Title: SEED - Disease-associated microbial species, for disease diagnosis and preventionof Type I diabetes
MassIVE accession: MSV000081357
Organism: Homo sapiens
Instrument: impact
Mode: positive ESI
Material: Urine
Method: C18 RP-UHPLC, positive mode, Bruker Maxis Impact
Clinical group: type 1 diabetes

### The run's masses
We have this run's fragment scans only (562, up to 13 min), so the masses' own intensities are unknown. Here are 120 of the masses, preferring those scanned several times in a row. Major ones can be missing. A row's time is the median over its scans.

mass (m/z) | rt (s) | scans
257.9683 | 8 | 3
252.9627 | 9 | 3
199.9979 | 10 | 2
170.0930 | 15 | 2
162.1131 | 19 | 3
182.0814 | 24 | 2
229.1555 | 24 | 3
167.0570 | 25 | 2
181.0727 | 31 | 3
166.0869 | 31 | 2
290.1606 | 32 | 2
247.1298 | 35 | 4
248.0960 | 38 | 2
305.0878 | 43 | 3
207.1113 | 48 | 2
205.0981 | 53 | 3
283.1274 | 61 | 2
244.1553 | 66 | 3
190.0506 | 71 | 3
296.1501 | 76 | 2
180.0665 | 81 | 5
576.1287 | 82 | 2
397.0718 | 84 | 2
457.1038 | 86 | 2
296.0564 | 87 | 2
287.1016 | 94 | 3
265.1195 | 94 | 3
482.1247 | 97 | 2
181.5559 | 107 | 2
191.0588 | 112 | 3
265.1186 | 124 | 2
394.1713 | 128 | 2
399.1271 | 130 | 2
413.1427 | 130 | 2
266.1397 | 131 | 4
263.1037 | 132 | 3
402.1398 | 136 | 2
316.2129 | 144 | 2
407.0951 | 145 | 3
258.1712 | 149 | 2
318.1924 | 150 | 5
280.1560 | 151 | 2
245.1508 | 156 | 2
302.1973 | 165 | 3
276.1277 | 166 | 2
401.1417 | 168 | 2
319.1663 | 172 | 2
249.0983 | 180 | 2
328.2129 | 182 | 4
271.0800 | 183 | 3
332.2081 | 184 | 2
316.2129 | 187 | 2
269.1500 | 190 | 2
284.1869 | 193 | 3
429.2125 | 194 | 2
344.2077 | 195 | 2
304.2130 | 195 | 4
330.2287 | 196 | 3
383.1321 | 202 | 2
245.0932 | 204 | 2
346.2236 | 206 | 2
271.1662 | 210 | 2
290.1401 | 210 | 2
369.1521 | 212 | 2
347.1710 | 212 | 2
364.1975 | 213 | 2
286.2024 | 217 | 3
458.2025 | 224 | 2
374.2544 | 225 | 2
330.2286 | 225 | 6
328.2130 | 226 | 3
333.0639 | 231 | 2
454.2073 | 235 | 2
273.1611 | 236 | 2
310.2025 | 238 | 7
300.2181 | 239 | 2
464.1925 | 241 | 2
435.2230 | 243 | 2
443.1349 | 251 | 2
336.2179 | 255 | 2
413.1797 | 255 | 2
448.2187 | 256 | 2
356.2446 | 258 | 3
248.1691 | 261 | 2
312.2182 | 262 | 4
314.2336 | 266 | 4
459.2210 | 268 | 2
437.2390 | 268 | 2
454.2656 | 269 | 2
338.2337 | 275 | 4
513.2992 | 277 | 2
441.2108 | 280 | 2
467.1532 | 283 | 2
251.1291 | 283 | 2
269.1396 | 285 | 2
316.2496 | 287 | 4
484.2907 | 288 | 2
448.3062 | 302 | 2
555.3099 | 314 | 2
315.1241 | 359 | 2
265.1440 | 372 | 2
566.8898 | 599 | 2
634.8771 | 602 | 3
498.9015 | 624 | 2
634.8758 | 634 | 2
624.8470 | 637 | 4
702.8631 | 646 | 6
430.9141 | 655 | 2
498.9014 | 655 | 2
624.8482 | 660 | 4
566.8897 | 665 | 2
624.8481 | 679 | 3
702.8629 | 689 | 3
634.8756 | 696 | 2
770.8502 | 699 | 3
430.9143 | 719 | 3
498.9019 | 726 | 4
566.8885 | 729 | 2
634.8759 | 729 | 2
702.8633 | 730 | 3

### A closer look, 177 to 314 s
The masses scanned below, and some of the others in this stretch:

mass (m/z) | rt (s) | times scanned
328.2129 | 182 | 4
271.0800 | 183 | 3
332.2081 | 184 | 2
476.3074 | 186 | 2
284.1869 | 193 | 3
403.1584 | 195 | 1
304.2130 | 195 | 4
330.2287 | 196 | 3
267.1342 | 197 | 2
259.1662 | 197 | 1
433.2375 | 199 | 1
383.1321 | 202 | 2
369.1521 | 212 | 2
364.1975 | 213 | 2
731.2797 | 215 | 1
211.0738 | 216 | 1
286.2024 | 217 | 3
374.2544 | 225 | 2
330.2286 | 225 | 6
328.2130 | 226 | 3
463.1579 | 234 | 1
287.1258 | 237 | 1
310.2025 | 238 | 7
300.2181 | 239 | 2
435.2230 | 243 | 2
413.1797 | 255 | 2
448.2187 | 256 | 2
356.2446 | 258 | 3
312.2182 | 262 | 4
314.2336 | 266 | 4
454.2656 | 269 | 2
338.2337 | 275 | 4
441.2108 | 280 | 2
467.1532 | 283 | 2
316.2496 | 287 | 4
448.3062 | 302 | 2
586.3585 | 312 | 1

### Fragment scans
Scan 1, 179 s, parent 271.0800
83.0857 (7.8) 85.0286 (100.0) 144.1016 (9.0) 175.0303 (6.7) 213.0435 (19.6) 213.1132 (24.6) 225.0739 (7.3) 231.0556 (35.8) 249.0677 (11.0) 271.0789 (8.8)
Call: C10H16NaO7+; most likely C10H16O7 as [M+Na]+. No structure assigned. Another ion of the same compound would help confirm this.
Fragment ions:
- 83.0857: C6H11+
- 85.0286: C4H5O2+
- 225.0739: C9H14NaO5+
- 271.0789: precursor

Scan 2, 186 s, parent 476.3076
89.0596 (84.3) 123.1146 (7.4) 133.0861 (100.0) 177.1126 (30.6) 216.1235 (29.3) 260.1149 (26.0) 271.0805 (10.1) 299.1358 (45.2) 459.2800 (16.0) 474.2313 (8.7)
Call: Ion formula probably C20H46NO11+.
Fragment ions:
- 89.0596: C4H9O2+
- 133.0861: C6H13O3+
- 177.1126: C8H17O4+
- 216.1235: C10H18NO4+
- 459.2800: C20H43O11+

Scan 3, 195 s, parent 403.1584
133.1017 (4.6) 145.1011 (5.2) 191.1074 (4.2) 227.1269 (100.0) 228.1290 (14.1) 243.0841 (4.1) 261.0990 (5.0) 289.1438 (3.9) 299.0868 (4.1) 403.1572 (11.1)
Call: Ion formula probably C16H28NaO10+.

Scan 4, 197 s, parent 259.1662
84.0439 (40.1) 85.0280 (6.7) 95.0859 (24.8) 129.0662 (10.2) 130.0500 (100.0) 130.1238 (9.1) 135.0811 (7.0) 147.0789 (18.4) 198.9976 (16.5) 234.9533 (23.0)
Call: Likely Gln-C7:0, CCCCCCC(=O)NC(CCC(N)=O)C(=O)O or a close isomer (C12H22N2O4, [M+H]+).
Ranked candidates for C12H22N2O4 [M+H]+:
- Gln-C7:0, CCCCCCC(=O)NC(CCC(N)=O)C(=O)O (19%)
- 4-methylhexanoylglutamine, CCC(C)CCC(=O)NC(CCC(N)=O)C(=O)O (14%)
- CC(C)CCCC(=O)NC(CCC(N)=O)C(=O)O (in silico) (5%)
- something else (62%)
Fragment ions:
- 84.0439: C4H6NO+
- 85.0280: C4H5O2+
- 95.0859: C7H11+
- 129.0662: C5H9N2O2+
- 130.0500: C5H8NO3+
- 130.1238: C7H16NO+
- 135.0811: C9H11O+

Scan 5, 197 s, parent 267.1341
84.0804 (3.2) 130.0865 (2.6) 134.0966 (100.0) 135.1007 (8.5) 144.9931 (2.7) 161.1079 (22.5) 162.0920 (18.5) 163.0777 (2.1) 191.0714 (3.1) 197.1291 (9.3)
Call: Ion formula probably C13H19N2O4+. This scan alone may not settle the call.
Ranked candidates for C13H18N2O4 [M+H]+:
- CC(=O)NC(CCCCn1cccc1C=O)C(=O)O (in silico) (11%)
- something else (89%)
Fragment ions:
- 134.0966: C9H12N+
- 161.1079: C10H13N2+
- 162.0920: C10H12NO+
- 197.1291: C10H17N2O2+

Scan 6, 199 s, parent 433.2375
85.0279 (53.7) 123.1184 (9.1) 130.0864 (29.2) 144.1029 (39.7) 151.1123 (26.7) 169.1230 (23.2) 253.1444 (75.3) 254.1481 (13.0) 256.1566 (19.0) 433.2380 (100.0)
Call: Ion formula probably C20H37N2O6S+.
Fragment ions:
- 85.0279: C4H5O2+
- 130.0864: C6H12NO2+
- 144.1029: C7H14NO2+
- 151.1123: C10H15O+
- 169.1230: C10H17O2+
- 253.1444: C14H21O4+
- 433.2380: precursor

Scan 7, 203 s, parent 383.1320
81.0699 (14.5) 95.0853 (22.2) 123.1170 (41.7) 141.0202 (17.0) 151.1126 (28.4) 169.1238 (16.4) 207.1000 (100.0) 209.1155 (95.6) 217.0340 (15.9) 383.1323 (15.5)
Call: C16H24NaO9+; most likely C16H24O9 as [M+Na]+. No structure assigned. This scan alone may not settle the call.
Fragment ions:
- 81.0699: C6H9+
- 95.0853: C7H11+
- 123.1170: C9H15+
- 151.1126: C10H15O+
- 207.1000: C10H16NaO3+
- 209.1155: C10H18NaO3+
- 217.0340: C8H9O7+
- 383.1323: precursor

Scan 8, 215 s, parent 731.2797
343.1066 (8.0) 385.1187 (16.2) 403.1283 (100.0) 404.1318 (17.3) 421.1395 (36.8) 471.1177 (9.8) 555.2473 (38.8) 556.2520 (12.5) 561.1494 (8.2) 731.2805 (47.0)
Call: Neutral losses: C6H8O6 to 555.2473. Tentative formulas, best first: C34H43N4O14+, score 0.25. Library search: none.

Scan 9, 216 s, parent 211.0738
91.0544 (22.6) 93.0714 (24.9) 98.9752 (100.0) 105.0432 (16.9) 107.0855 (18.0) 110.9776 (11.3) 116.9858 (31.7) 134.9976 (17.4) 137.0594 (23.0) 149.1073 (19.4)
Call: Fragments with one fitting formula: 107.0855 C8H11+, 91.0544 C7H7+. No confident formula. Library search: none.

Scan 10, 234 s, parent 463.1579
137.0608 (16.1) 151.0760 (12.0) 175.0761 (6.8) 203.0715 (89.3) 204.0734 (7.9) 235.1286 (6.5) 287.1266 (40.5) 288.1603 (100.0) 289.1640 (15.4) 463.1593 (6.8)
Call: Ion formula probably C21H28NaO10+. This scan alone may not settle the call.
Fragment ions:
- 137.0608: C8H9O2+
- 151.0760: C9H11O2+
- 175.0761: C11H11O2+
- 203.0715: C12H11O3+
- 287.1266: C15H20NaO4+
- 463.1593: precursor

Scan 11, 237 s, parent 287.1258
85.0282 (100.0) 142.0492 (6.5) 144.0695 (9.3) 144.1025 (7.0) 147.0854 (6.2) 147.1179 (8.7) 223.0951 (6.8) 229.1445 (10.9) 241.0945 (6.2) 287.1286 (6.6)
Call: C15H20NaO4+; most likely C15H20O4 as [M+Na]+. No structure assigned. Another ion of the same compound would help confirm this.
Fragment ions:
- 85.0282: C4H5O2+
- 147.1179: C11H15+
- 223.0951: C10H16NaO4+
- 287.1286: precursor

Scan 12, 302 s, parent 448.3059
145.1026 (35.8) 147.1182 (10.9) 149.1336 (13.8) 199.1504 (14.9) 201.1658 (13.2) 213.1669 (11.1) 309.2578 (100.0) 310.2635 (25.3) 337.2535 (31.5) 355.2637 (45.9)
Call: The ion is C26H42NO5+. This scan alone may not settle the call.
Fragment ions:
- 149.1336: C11H17+
- 309.2578: C23H33+
- 337.2535: C24H33O+
- 355.2637: C24H35O2+

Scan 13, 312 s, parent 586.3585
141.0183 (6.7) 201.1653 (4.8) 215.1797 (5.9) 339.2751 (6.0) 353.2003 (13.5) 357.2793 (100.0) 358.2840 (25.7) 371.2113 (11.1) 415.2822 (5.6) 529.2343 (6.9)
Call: Ion formula probably C30H52NO10+. The call may need more than this one scan.
Ranked candidates for C30H48O10 [M+NH4]+:
- hyodeoxycholate 6-O-(beta-glucuronate), CC(CCC(=O)O)C1CCC2C3CC(OC4OC(C(=O)O)C(O)C(O)C4O)C4CC(O)CCC4(C)C3CCC12C (7%)
- CC(CCC(=O)O)C1CCC2C3C(O)CC4CC(OC5OC(C(=O)O)C(O)C(O)C5O)CCC4(C)C3CCC12C (7%)
- chenodeoxycholoyl-24-O-(beta-glucuronate), CC(CCC(=O)OC1OC(C(=O)O)C(O)C(O)C1O)C1CCC2C3C(O)CC4CC(O)CCC4(C)C3CCC12C (4%)
- deoxycholic acid 3-glucuronide, CC(CCC(=O)O)C1CCC2C3CCC4CC(OC5OC(C(=O)O)C(O)C(O)C5O)CCC4(C)C3CC(O)C12C (3%)
- something else (79%)
Fragment ions:
- 141.0183: C6H5O4+
- 215.1797: C16H23+
- 357.2793: C24H37O2+

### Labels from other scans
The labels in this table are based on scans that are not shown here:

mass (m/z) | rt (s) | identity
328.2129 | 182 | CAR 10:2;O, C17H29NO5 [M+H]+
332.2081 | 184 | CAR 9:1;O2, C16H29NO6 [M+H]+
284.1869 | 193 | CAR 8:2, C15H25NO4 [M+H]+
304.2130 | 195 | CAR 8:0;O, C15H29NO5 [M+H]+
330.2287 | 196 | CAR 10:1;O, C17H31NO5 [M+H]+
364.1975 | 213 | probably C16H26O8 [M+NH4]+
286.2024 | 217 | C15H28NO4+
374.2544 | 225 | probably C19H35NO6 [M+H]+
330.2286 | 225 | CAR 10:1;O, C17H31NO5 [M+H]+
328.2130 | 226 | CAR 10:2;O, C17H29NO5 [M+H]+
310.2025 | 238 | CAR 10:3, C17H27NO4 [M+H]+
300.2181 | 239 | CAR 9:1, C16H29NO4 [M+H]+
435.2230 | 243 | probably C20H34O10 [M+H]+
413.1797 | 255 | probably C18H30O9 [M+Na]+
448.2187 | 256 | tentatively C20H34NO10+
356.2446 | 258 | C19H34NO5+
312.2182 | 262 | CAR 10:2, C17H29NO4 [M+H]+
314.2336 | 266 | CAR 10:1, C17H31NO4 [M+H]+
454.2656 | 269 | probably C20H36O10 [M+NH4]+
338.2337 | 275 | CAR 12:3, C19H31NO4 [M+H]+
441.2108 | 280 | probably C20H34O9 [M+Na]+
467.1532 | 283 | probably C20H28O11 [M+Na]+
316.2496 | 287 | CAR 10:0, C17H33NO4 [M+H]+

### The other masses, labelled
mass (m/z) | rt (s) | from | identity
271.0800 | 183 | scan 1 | probably C10H16O7 [M+Na]+
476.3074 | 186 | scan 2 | tentatively C20H46NO11+
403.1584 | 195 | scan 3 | tentatively C16H28NaO10+
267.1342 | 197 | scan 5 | tentatively C13H19N2O4+
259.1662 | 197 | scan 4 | likely Gln-C7:0 or an isomer, C12H22N2O4 [M+H]+
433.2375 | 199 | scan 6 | tentatively C20H37N2O6S+
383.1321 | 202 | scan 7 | probably C16H24O9 [M+Na]+
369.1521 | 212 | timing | probably [M+Na]+ of the molecule that gives 364.1975 (C16H26O8)
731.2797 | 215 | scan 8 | not assigned
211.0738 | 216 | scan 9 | not assigned
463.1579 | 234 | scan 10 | tentatively C21H28NaO10+
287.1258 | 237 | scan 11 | probably C15H20O4 [M+Na]+
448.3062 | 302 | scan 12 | probably C26H42NO5+
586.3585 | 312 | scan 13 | tentatively C30H52NO10+

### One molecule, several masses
- At 213 s, 2 masses probably come from one molecule, C16H26O8: 364.1975 [M+NH4]+ and 369.1521 [M+Na]+.